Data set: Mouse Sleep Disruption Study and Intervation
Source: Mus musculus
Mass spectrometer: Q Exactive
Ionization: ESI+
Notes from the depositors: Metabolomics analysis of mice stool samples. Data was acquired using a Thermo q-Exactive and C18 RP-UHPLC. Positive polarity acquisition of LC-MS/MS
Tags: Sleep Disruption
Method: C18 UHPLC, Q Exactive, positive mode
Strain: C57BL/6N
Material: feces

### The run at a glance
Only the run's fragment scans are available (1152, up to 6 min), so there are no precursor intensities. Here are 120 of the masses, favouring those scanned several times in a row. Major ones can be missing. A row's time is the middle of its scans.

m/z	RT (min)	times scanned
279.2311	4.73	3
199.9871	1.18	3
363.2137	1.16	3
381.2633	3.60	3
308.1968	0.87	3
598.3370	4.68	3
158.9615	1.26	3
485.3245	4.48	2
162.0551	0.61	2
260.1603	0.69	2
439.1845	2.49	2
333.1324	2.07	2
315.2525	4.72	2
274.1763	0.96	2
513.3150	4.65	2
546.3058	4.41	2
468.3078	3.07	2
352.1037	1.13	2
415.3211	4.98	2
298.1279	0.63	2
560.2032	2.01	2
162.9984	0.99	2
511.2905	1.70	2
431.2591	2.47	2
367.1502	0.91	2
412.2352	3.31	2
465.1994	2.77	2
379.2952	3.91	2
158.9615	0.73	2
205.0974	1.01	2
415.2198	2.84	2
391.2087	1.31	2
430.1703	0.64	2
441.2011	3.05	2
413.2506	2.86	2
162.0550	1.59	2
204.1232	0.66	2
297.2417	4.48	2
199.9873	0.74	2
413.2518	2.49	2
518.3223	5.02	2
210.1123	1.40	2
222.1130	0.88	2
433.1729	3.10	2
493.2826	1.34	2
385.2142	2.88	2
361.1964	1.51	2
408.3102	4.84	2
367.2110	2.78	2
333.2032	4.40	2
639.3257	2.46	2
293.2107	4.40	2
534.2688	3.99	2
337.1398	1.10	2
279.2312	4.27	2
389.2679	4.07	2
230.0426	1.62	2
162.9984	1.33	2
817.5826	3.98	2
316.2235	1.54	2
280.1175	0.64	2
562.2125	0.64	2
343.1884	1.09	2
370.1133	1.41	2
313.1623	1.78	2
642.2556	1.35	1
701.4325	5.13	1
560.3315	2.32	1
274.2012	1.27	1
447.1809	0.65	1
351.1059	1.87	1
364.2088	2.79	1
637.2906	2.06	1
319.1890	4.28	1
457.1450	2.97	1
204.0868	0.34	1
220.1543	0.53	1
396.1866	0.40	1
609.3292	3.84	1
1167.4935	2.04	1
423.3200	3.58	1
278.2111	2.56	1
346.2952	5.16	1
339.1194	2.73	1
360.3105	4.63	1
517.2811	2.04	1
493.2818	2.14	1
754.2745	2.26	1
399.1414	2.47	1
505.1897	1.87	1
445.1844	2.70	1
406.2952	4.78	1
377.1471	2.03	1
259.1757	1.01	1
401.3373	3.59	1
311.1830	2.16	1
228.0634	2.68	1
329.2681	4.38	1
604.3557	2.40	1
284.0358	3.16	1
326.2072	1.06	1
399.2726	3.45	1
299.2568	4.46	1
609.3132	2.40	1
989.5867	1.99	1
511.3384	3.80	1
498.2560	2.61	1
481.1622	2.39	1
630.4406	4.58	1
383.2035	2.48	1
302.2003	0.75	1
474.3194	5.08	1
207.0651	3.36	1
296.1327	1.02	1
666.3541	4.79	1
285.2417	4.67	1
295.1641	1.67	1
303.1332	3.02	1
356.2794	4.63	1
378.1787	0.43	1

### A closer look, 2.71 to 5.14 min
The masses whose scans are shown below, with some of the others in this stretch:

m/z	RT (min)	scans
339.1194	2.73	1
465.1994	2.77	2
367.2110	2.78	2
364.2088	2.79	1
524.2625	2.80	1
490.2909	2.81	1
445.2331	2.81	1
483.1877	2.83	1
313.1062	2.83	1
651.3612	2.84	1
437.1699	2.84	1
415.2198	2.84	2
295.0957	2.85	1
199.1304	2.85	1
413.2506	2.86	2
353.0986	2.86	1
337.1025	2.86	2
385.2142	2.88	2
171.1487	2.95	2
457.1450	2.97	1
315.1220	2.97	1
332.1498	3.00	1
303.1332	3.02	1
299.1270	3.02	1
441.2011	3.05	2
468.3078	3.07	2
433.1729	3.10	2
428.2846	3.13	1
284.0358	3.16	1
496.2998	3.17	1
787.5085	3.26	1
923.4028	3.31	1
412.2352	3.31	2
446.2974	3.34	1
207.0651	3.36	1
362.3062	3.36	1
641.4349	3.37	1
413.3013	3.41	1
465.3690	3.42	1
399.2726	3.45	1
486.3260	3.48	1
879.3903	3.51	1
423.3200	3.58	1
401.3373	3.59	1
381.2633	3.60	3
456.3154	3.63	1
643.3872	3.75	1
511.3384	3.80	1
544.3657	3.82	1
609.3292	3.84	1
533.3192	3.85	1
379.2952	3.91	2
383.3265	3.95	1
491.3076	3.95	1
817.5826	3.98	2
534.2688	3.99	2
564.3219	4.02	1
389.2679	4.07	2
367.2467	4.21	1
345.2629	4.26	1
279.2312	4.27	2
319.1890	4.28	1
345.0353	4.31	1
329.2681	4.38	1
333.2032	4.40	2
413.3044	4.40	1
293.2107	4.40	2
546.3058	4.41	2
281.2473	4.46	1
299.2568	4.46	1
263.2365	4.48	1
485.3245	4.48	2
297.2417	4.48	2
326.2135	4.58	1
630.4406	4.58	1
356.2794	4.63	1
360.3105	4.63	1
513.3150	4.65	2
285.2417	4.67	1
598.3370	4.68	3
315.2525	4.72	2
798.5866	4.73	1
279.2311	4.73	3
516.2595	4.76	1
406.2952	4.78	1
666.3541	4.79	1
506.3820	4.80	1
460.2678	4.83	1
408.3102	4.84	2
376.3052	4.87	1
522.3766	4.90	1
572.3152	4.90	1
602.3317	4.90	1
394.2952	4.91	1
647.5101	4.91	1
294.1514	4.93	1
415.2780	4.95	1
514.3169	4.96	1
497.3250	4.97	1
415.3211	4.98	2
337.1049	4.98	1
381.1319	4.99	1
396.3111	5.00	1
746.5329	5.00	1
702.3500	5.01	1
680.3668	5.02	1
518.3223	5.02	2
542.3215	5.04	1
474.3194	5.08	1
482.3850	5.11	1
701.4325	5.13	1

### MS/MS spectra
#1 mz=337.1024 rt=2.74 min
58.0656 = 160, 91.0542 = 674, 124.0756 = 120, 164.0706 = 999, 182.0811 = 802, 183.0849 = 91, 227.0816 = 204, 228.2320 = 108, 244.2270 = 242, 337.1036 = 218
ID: Ion formula probably C18H18NaO5+. This ion alone may not settle the call.

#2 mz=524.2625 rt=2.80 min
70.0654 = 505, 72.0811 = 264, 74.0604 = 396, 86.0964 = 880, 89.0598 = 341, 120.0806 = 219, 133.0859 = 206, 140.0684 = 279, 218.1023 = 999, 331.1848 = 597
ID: Ion formula probably C25H43NNaO7S+. This ion alone may not settle the call.
Peaks:
- 70.0654: C4H8N+
- 72.0811: C4H10N+
- 74.0604: C3H8NO+
- 86.0964: C5H12N+
- 120.0806: C8H10N+
- 140.0684: C5H11NNaO2+
- 218.1023: C9H16NO5+

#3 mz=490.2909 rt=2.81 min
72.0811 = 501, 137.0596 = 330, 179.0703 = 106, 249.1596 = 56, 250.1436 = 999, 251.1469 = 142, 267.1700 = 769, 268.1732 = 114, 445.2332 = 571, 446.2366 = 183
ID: Ion formula probably C26H40N3O6+.
Peaks:
- 72.0811: C4H10N+
- 137.0596: C8H9O2+
- 179.0703: C10H11O3+
- 249.1596: C14H21N2O2+
- 250.1436: C14H20NO3+
- 267.1700: C14H23N2O3+
- 445.2332: C24H33N2O6+ loss of C2H7N

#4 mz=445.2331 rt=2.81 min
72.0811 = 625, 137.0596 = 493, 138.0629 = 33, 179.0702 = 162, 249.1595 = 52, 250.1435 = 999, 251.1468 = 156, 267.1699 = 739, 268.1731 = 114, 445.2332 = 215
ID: [M+H]+ of C24H32N2O6; best candidate, uncertain: JBIR-94, COc1cc(CCC(=O)NCCCCNC(=O)CCc2ccc(O)c(OC)c2)ccc1O. Likely class: Phenols.
Peaks:
- 72.0811: C4H10N+
- 137.0596: C8H9O2+
- 179.0702: C10H11O3+
- 249.1595: C14H21N2O2+ loss of C10H12O4
- 250.1435: C14H20NO3+ loss of C10H13NO3
- 267.1699: C14H23N2O3+ loss of C10H10O3
- 445.2332: C24H33N2O6+ precursor
Chance of each structure for C24H32N2O6 [M+H]+:
- 0.70 JBIR-94, COc1cc(CCC(=O)NCCCCNC(=O)CCc2ccc(O)c(OC)c2)ccc1O
- 0.30 something else

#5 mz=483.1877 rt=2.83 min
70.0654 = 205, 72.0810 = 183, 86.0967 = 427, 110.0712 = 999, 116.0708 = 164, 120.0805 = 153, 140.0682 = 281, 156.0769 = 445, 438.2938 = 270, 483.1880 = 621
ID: Elutes with scan 4, and the two masses fit one molecule, C24H32N2O6, as [M+H]+ there and [M+K]+ here. Going by this scan only: Fragments with one fitting formula: 120.0805 C8H10N+, 116.0708 C5H10NO2+, 86.0967 C5H12N+, 72.0810 C4H10N+, 70.0654 C4H8N+.

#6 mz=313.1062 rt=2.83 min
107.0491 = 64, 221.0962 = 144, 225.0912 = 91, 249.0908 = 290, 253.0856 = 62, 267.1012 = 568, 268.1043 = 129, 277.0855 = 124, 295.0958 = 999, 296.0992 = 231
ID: Likely formula C18H16O5 ([M+H]+, ion C18H17O5+).
Peaks:
- 107.0491: C7H7O+
- 221.0962: C16H13O+ loss of C2H4O4
- 225.0912: C15H13O2+ loss of C3H4O3
- 249.0908: C17H13O2+ loss of CH2O2 + H2O
- 253.0856: C16H13O3+ loss of C2H4O2
- 267.1012: C17H15O3+ loss of CH2O2
- 277.0855: C18H13O3+ loss of 2 H2O
- 295.0958: C18H15O4+ loss of H2O

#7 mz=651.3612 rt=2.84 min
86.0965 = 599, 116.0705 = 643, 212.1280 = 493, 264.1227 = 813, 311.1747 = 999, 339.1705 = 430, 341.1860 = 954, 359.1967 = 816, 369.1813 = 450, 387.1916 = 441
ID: Ion formula probably C32H51N4O10+.
Peaks:
- 86.0965: C5H12N+
- 116.0705: C5H10NO2+
- 212.1280: C11H18NO3+
- 264.1227: C14H18NO4+
- 311.1747: C19H23N2O2+
- 339.1705: C20H23N2O3+
- 341.1860: C20H25N2O3+
- 359.1967: C20H27N2O4+
- 369.1813: C21H25N2O4+
- 387.1916: C21H27N2O5+

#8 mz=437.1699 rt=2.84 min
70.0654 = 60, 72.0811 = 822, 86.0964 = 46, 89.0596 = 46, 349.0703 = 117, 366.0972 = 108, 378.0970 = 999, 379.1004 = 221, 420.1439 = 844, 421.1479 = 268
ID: Ion formula probably C24H25N2O6+.
Peaks:
- 70.0654: C4H8N+
- 72.0811: C4H10N+
- 86.0964: C5H12N+
- 349.0703: C20H13O6+ loss of C4H12N2
- 366.0972: C20H16NO6+ loss of C4H9N
- 378.0970: C21H16NO6+ loss of C3H9N
- 420.1439: C24H22NO6+ loss of NH3

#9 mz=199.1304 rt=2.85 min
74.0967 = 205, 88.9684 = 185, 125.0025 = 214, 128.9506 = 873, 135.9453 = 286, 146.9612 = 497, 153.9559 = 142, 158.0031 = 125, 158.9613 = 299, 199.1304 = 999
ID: Ion formula probably C9H20NaO3+. This ion alone may not settle the call. Some main peaks are unassigned, so the spectrum may be mixed.

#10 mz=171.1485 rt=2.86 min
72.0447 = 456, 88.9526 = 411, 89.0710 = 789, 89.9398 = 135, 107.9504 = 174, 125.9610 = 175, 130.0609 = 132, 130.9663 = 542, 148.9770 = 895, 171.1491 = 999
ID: Ion formula probably C9H19N2O+. Some main peaks are unassigned, so the spectrum may be mixed.

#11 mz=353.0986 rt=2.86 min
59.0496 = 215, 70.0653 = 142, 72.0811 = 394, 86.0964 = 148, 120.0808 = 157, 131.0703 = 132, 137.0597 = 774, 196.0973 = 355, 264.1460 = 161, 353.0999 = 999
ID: Fragments with one fitting formula: 120.0808 C8H10N+, 86.0964 C5H12N+, 72.0811 C4H10N+, 70.0653 C4H8N+, 59.0496 C3H7O+. Tentative formulas, best first: C16H21N2O3S2+, score 0.28; C15H17N2O8+, score 0.09.

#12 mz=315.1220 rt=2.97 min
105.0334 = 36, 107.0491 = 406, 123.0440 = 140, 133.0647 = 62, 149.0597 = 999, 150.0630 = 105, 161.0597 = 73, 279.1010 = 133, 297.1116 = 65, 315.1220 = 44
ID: Ion formula C18H19O5+; adduct and structure open. Likely class: Furanoid lignans.
Peaks:
- 107.0491: C7H7O+
- 123.0440: C7H7O2+ loss of C11H12O3
- 133.0647: C9H9O+ loss of C9H10O4
- 149.0597: C9H9O2+ loss of C9H10O3
- 161.0597: C10H9O2+ loss of C8H10O3
- 279.1010: C18H15O3+ loss of 2 H2O
- 297.1116: C18H17O4+ loss of H2O
- 315.1220: C18H19O5+ precursor

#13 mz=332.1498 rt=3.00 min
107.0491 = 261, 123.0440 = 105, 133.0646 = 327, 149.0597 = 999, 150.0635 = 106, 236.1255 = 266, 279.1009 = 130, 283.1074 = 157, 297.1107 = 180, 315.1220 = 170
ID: Likely formula C18H18O5 ([M+NH4]+, ion C18H22NO5+). Likely class: Furanoid lignans.
Peaks:
- 107.0491: C7H7O+
- 123.0440: C7H7O2+
- 133.0646: C9H9O+ loss of C9H13NO4
- 149.0597: C9H9O2+ loss of C9H13NO3
- 279.1009: C18H15O3+ loss of 2 H2O + NH3
- 297.1107: C18H17O4+ loss of H2O + NH3
- 315.1220: C18H19O5+ loss of NH3

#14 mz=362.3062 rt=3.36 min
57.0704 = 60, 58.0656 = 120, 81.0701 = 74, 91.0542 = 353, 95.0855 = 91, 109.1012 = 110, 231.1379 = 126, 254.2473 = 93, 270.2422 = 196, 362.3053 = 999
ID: Tentatively C[N+](C)(CCCCCCCCCCCCCC(=O)O)Cc1ccccc1 or a related isomer (C23H40NO2, [M]+). Likely class: Benzene and substituted derivatives.
Peaks:
- 57.0704: C4H9+
- 58.0656: C3H8N+
- 81.0701: C6H9+
- 91.0542: C7H7+
- 95.0855: C7H11+
- 109.1012: C8H13+
- 254.2473: C16H32NO+ loss of C7H8O
- 270.2422: C16H32NO2+ loss of C7H8
- 362.3053: C23H40NO2+ precursor
Chance of each structure for C23H40NO2 [M]+:
- 0.23 C[N+](C)(CCCCCCCCCCCCCC(=O)O)Cc1ccccc1
- 0.77 something else

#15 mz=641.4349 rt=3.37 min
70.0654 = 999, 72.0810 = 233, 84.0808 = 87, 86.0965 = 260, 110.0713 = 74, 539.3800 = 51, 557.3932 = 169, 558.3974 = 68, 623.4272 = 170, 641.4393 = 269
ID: Losses from the precursor: H2O to 623.4272. Fragments with one fitting formula: 86.0965 C5H12N+, 84.0808 C5H10N+, 72.0810 C4H10N+, 70.0654 C4H8N+. Tentative formulas, best first: C34H61N2O9+, score 0.28.

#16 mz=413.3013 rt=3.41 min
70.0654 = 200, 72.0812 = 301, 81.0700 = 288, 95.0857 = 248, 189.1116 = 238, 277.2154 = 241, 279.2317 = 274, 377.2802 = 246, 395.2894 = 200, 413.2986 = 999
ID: Best formula C22H40N2O5 as [M+H]+; not identified further.
Peaks:
- 70.0654: C4H8N+
- 72.0812: C4H10N+
- 81.0700: C6H9+
- 95.0857: C7H11+
- 189.1116: C9H17O4+
- 277.2154: C18H29O2+ loss of C4H12N2O3
- 279.2317: C18H31O2+ loss of C4H10N2O3
- 377.2802: C22H37N2O3+ loss of 2 H2O
- 395.2894: C22H39N2O4+ loss of H2O
- 413.2986: C22H41N2O5+ precursor

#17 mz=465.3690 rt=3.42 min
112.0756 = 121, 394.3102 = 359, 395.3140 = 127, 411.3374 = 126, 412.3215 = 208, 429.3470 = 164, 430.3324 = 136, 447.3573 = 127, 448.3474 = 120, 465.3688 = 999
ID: Ion formula C27H49N2O4+; adduct and structure open. Likely class: Steroids and steroid derivatives.
Peaks:
- 112.0756: C6H10NO+
- 394.3102: C27H40NO+
- 411.3374: C27H43N2O+ loss of 3 H2O
- 412.3215: C27H42NO2+ loss of 2 H2O + NH3
- 429.3470: C27H45N2O2+ loss of 2 H2O
- 430.3324: C27H44NO3+ loss of H2O + NH3
- 447.3573: C27H47N2O3+ loss of H2O
- 465.3688: C27H49N2O4+ precursor

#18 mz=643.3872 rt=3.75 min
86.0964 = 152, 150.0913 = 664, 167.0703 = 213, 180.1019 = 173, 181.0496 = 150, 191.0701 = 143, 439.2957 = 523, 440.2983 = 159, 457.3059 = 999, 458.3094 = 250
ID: Fragments with one fitting formula: 86.0964 C5H12N+.

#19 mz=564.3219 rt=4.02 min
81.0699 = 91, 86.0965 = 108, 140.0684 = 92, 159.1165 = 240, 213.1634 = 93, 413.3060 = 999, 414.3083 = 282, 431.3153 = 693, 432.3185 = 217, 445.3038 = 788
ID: Ion formula C27H50NO9S+; adduct and structure open. Likely class: Steroids and steroid derivatives.
Peaks:
- 81.0699: C6H9+
- 159.1165: C12H15+
- 213.1634: C16H21+
- 413.3060: C24H45O3S+ loss of C3H5NO6

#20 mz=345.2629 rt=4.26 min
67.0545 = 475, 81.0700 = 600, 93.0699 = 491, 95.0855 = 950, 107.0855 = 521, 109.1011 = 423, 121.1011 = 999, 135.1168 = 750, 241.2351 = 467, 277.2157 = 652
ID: Likely formula C19H36O5 ([M+H]+, ion C19H37O5+). Likely class: Fatty Acyls.
Peaks:
- 67.0545: C5H7+
- 81.0700: C6H9+
- 93.0699: C7H9+
- 95.0855: C7H11+
- 107.0855: C8H11+
- 109.1011: C8H13+
- 121.1011: C9H13+
- 135.1168: C10H15+
- 277.2157: C18H29O2+

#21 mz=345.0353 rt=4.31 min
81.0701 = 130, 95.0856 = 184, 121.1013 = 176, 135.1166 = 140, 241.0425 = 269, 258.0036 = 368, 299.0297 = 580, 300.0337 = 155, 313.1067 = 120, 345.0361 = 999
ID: Likely formula C16H12N2O3S2 ([M+H]+, ion C16H13N2O3S2+).

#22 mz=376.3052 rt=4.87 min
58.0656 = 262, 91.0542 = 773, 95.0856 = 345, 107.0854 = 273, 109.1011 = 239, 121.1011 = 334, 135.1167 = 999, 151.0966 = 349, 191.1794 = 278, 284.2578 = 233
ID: Ion formula C20H42NO5+; adduct and structure open.
Peaks:
- 91.0542: C7H7+
- 95.0856: C7H11+
- 107.0854: C8H11+
- 109.1011: C8H13+
- 121.1011: C9H13+
- 135.1167: C10H15+
- 151.0966: C6H15O4+
- 191.1794: C14H23+
- 284.2578: C17H34NO2+ loss of C3H8O3

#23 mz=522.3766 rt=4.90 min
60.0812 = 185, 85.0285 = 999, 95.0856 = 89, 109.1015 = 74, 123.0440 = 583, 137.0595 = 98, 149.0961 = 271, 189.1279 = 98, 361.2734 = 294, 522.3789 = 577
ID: Likely formula C30H51NO6 ([M+H]+, ion C30H52NO6+). Likely class: Fatty Acyls.
Peaks:
- 60.0812: C3H10N+
- 85.0285: C4H5O2+
- 95.0856: C7H11+
- 109.1015: C8H13+
- 123.0440: C7H7O2+
- 137.0595: C8H9O2+
- 149.0961: C10H13O+
- 189.1279: C13H17O+
- 361.2734: C23H37O3+ loss of C7H15NO3
- 522.3789: C30H52NO6+ precursor
Chance of each structure for C30H51NO6 [M+H]+:
- 0.13 C[N+](C)(C)CC(CC(=O)[O-])OC(=O)CCCCCCCCCCCCCCCCc1cc(O)cc(O)c1 (in silico)
- 0.04 CC(CCCCCCCCCCCCCCc1cc(O)cc(O)c1)C(=O)OC(CC(=O)[O-])C[N+](C)(C)C (in silico)
- 0.83 something else

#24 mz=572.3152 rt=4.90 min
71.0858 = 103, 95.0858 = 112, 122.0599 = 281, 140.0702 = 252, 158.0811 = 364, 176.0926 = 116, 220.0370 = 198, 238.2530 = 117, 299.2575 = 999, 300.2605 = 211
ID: Fragments with one fitting formula: 95.0858 C7H11+, 71.0858 C5H11+.

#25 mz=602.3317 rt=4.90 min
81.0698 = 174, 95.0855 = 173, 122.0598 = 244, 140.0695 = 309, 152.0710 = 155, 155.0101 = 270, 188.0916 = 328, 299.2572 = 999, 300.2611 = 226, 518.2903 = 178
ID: Fragments with one fitting formula: 95.0855 C7H11+, 81.0698 C6H9+.

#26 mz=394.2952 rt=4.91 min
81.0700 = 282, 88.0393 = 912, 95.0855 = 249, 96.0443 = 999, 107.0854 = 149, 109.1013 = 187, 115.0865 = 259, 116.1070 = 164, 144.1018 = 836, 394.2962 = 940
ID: Tentative formulas, best first: C23H40NO4+, score 0.67. Under C23H40NO4+: fragment formulas: 144.1018 C7H14NO2+, 116.1070 C6H14NO+, 109.1013 C8H13+, 107.0854 C8H11+, 96.0443 C5H6NO+, 95.0855 C7H11+, 88.0393 C3H6NO2+, 81.0700 C6H9+.

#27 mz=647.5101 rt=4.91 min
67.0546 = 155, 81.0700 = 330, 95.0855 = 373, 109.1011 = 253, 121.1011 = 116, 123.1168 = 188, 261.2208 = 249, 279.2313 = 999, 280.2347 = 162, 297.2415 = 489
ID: Ion formula probably C36H71O9+. This ion alone may not settle the call.
Peaks:
- 67.0546: C5H7+
- 81.0700: C6H9+
- 95.0855: C7H11+
- 109.1011: C8H13+
- 121.1011: C9H13+
- 123.1168: C9H15+
- 261.2208: C18H29O+
- 279.2313: C18H31O2+
- 297.2415: C18H33O3+

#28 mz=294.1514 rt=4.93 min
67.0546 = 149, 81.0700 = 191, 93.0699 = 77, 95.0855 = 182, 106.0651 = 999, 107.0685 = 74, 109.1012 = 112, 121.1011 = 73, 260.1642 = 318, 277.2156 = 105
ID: Ion formula probably C16H24NO2S+.
Peaks:
- 67.0546: C5H7+
- 81.0700: C6H9+
- 93.0699: C7H9+
- 95.0855: C7H11+ loss of C9H13NO2S
- 106.0651: C7H8N+ loss of C9H16O2S
- 109.1012: C8H13+ loss of C8H11NO2S
- 121.1011: C9H13+ loss of C7H11NO2S
- 260.1642: C16H22NO2+ loss of H2S

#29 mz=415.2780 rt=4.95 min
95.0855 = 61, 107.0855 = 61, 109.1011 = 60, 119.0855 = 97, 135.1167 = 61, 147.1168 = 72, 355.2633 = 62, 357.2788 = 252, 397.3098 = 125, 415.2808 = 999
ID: [M+Na]+ of C24H40O4; probably ChenoDeoxyCholic acid, CC(CCC(=O)O)C1CCC2C3C(O)CC4CC(O)CCC4(C)C3CCC12C or a near isomer. Likely class: Steroids and steroid derivatives.
Peaks:
- 95.0855: C7H11+
- 107.0855: C8H11+
- 109.1011: C8H13+
- 119.0855: C9H11+
- 135.1167: C10H15+
- 147.1168: C11H15+
- 415.2808: C24H40NaO4+ precursor

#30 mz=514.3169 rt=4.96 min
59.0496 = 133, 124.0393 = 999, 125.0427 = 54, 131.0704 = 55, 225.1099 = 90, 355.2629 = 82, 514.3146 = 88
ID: Tentatively CC(CCC(=O)O)C1CCC2C3C(O)CC4CC(OC(=O)c5ccncc5)CCC4(C)C3CC(O)C12C or a related isomer (C30H43NO6, [M+H]+). Likely class: Steroids and steroid derivatives.
Peaks:
- 59.0496: C3H7O+
- 124.0393: C6H6NO2+
- 131.0704: C6H11O3+
- 355.2629: C24H35O2+ loss of C6H9NO4
- 514.3146: C30H44NO6+ precursor
Chance of each structure for C30H43NO6 [M+H]+:
- 0.40 CC(CCC(=O)O)C1CCC2C3C(O)CC4CC(OC(=O)c5ccncc5)CCC4(C)C3CC(O)C12C
- 0.06 CC(CCC(=O)O)C1CCC2C3C(O)CC4CC(OC(=O)c5cccnc5)CCC4(C)C3CC(O)C12C (in silico)
- 0.54 something else

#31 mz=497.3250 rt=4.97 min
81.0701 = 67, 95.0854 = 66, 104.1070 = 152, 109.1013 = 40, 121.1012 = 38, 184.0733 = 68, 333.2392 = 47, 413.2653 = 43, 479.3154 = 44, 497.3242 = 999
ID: Losses from the precursor: H2O to 479.3154. Fragments with one fitting formula: 121.1012 C9H13+, 109.1013 C8H13+, 104.1070 C5H14NO+, 95.0854 C7H11+, 81.0701 C6H9+.

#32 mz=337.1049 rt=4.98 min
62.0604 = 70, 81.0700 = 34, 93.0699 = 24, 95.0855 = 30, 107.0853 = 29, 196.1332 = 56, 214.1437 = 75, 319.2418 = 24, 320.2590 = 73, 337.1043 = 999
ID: Likely formula C18H18O5 ([M+Na]+, ion C18H18NaO5+).

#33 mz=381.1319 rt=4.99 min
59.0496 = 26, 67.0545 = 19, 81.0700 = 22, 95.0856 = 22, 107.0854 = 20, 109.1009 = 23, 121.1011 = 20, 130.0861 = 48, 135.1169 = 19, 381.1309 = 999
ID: Fragments with one fitting formula: 135.1169 C10H15+, 121.1011 C9H13+, 109.1009 C8H13+, 107.0854 C8H11+, 95.0856 C7H11+, 81.0700 C6H9+, 67.0545 C5H7+, 59.0496 C3H7O+. Tentative formulas, best first: C14H25N2O8S+, score 0.20.

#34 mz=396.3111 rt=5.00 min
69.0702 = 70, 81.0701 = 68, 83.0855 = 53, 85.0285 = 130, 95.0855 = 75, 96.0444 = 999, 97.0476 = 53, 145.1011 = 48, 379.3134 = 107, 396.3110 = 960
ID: Ion formula probably C23H42NO4+.
Peaks:
- 69.0702: C5H9+
- 81.0701: C6H9+
- 83.0855: C6H11+
- 85.0285: C4H5O2+
- 95.0855: C7H11+
- 96.0444: C5H6NO+
- 145.1011: C11H13+
- 396.3110: C23H42NO4+ precursor

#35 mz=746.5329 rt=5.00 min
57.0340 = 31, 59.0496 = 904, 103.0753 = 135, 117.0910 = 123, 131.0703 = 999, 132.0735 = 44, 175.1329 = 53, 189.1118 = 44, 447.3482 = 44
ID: Fragments with one fitting formula: 59.0496 C3H7O+. Tentative formulas, best first: C40H77NO9P+, score 0.47.

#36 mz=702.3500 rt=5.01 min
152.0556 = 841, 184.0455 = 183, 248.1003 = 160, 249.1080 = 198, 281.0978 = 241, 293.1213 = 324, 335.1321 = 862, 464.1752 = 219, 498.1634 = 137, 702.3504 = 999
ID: Likely formula C33H53N5O8S ([M+Na]+, ion C33H53N5NaO8S+).

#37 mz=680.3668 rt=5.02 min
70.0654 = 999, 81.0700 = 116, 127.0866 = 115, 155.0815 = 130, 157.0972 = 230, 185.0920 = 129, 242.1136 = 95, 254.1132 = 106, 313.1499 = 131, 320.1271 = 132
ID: Comes out with scan 36, and the two masses fit one molecule, C33H53N5O8S, as [M+Na]+ there and [M+H]+ here. So this ion is probably C33H54N5O8S+.
Peaks:
- 70.0654: C4H8N+
- 81.0700: C6H9+
- 127.0866: C6H11N2O+
- 155.0815: C7H11N2O2+
- 157.0972: C7H13N2O2+
- 185.0920: C8H13N2O3+
- 242.1136: C10H16N3O4+
- 254.1132: C11H16N3O4+

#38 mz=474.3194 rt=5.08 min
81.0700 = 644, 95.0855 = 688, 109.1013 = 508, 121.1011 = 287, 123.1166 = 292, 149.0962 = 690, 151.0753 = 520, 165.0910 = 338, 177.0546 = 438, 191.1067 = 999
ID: Tentative formulas, best first: C28H44NO5+, score 0.84. The first would be C28H43NO5 as [M+H]+. Under C28H44NO5+: peaks explained: 191.1067 C12H15O2+, 177.0546 C10H9O3+, 165.0910 C10H13O2+, 151.0753 C9H11O2+, 149.0962 C10H13O+, 123.1166 C9H15+, 121.1011 C9H13+, 109.1013 C8H13+, 95.0855 C7H11+, 81.0700 C6H9+.

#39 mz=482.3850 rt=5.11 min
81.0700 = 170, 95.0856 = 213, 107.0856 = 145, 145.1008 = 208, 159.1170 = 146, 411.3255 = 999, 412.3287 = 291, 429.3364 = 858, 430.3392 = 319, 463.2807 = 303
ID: Likely formula C28H48O5 ([M+NH4]+, ion C28H52NO5+). Likely class: Steroids and steroid derivatives.
Peaks:
- 81.0700: C6H9+
- 95.0856: C7H11+
- 107.0856: C8H11+
- 145.1008: C11H13+
- 159.1170: C12H15+
- 411.3255: C28H43O2+
- 429.3364: C28H45O3+ loss of 2 H2O + NH3
Chance of each structure for C28H48O5 [M+NH4]+:
- 0.05 CC(CCC(C)C1CCC2C3C(O)CC4CC(O)CCC4(C)C3CC(O)C12C)C(C)C(=O)O
- 0.04 CCC1C(O)C2C3CCC(C(C)CC(C)C(=O)O)C3(C)C(O)CC2C2(C)CCC(O)CC12C
- 0.03 CCC1C2CC(O)CCC2(C)C2CC(O)C3(C)C(C(C)CC(C)C(=O)O)CCC3C2C1(C)O
- 0.88 something else

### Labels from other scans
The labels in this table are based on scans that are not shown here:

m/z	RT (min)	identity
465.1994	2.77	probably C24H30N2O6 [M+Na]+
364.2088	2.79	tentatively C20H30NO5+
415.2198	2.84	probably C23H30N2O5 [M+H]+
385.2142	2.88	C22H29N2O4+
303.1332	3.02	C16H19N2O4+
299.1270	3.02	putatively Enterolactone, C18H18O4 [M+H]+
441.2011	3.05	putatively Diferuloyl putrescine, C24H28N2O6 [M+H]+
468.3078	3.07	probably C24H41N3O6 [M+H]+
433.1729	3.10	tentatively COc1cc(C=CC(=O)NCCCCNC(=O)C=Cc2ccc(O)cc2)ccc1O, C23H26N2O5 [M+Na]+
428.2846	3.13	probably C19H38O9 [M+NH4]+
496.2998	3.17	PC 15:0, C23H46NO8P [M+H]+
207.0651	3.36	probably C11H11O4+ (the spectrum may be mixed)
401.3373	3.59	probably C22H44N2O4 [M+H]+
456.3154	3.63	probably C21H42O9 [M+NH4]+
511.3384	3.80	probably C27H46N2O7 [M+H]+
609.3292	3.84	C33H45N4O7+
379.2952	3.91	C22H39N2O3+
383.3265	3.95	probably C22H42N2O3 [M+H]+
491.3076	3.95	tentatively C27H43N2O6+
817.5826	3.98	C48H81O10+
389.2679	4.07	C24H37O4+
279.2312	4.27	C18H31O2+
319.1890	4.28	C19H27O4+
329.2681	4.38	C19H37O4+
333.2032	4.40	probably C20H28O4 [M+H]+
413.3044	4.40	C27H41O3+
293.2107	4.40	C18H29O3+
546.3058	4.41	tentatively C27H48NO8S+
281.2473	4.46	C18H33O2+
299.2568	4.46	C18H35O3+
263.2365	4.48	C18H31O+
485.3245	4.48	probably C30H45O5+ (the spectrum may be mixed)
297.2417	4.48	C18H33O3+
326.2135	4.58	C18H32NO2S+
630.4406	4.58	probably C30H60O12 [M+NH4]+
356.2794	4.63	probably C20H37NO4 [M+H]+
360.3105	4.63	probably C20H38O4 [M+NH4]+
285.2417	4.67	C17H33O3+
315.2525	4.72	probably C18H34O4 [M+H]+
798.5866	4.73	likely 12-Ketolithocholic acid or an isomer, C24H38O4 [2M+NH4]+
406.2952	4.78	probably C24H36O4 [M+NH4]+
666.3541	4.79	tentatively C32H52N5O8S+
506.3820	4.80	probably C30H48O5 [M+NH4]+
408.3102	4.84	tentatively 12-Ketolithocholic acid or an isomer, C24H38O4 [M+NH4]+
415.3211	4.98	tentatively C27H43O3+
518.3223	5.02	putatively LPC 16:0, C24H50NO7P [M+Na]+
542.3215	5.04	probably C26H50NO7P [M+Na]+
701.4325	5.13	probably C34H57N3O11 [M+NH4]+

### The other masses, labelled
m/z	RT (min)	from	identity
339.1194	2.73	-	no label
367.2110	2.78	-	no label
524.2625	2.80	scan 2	tentatively C25H43NNaO7S+
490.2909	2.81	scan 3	tentatively C26H40N3O6+
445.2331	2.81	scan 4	tentatively JBIR-94, C24H32N2O6 [M+H]+
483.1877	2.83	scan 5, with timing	probably [M+K]+ of the molecule that gives 445.2331 (tentatively JBIR-94)
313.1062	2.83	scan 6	probably C18H16O5 [M+H]+
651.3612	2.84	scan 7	tentatively C32H51N4O10+
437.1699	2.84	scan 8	tentatively C24H25N2O6+
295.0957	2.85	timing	probably [M+H-H2O]+ of the molecule that gives 313.1062 (C18H16O5)
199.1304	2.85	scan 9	tentatively C9H20NaO3+ (the spectrum may be mixed)
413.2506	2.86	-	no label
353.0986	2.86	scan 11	no label
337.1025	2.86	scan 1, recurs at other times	tentatively C18H18NaO5+ (perhaps background, or a peak's tail)
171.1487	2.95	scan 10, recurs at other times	tentatively C9H19N2O+ (the spectrum may be mixed) (perhaps background, or a peak's tail)
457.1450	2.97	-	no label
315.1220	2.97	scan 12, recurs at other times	C18H19O5+ (perhaps background, or a peak's tail)
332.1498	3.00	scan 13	probably C18H18O5 [M+NH4]+
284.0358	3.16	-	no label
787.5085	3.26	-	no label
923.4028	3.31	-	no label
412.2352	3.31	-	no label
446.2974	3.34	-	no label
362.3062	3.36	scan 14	tentatively C[N+](C)(CCCCCCCCCCCCCC(=O)O)Cc1ccccc1 or an isomer, C23H40NO2 [M]+
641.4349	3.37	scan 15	no label
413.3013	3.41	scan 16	probably C22H40N2O5 [M+H]+
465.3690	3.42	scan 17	C27H49N2O4+
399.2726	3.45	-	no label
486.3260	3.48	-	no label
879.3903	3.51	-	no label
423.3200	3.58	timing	probably [M+Na]+ of the molecule that gives 401.3373 (C22H44N2O4)
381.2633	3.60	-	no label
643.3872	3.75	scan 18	no label
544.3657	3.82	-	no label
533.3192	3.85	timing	probably [M+Na]+ of the molecule that gives 511.3384 (C27H46N2O7)
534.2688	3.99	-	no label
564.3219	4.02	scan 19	C27H50NO9S+
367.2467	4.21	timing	probably [M+Na]+ of the molecule that gives 345.2629 (C19H36O5)
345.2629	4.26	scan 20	probably C19H36O5 [M+H]+
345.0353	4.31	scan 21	probably C16H12N2O3S2 [M+H]+
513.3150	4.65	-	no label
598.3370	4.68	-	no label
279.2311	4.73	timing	probably [M+H-2H2O]+ of the molecule that gives 315.2525 (C18H34O4)
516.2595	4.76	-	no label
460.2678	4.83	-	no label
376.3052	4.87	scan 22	C20H42NO5+
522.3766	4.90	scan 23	probably C30H51NO6 [M+H]+
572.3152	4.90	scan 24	no label
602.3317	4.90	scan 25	no label
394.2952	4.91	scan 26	no label
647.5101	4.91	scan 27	tentatively C36H71O9+
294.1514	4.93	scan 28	tentatively C16H24NO2S+
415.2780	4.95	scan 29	likely ChenoDeoxyCholic acid or an isomer, C24H40O4 [M+Na]+
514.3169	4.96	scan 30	tentatively CC(CCC(=O)O)C1CCC2C3C(O)CC4CC(OC(=O)c5ccncc5)CCC4(C)C3CC(O)C12C or an isomer, C30H43NO6 [M+H]+
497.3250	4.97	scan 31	no label
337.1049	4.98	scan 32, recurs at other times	probably C18H18O5 [M+Na]+ (perhaps background, or a peak's tail)
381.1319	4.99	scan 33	no label
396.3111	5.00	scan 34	tentatively C23H42NO4+
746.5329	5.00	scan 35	no label
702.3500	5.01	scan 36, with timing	probably [M+Na]+ of the molecule that gives 680.3668 (C33H53N5O8S)
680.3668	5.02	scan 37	probably C33H53N5O8S [M+H]+
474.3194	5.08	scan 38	no label
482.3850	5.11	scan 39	probably C28H48O5 [M+NH4]+

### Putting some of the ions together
- At 2.81 min, 2 masses probably come from one molecule, tentatively JBIR-94 (C24H32N2O6): 445.2331 [M+H]+ and 483.1877 [M+K]+.
- At 2.83 min, 2 masses probably come from one molecule, C18H16O5: 313.1062 [M+H]+ and 295.0957 [M+H-H2O]+.
- At 3.59 min, 2 masses probably come from one molecule, C22H44N2O4: 401.3373 [M+H]+ and 423.3200 [M+Na]+.
- At 3.80 min, 2 masses probably come from one molecule, C27H46N2O7: 511.3384 [M+H]+ and 533.3192 [M+Na]+.
- At 4.26 min, 2 masses probably come from one molecule, C19H36O5: 345.2629 [M+H]+ and 367.2467 [M+Na]+.
- At 4.72 min, 2 masses probably come from one molecule, C18H34O4: 315.2525 [M+H]+ and 279.2311 [M+H-2H2O]+.
- At 5.02 min, 2 masses probably come from one molecule, C33H53N5O8S: 680.3668 [M+H]+ and 702.3500 [M+Na]+.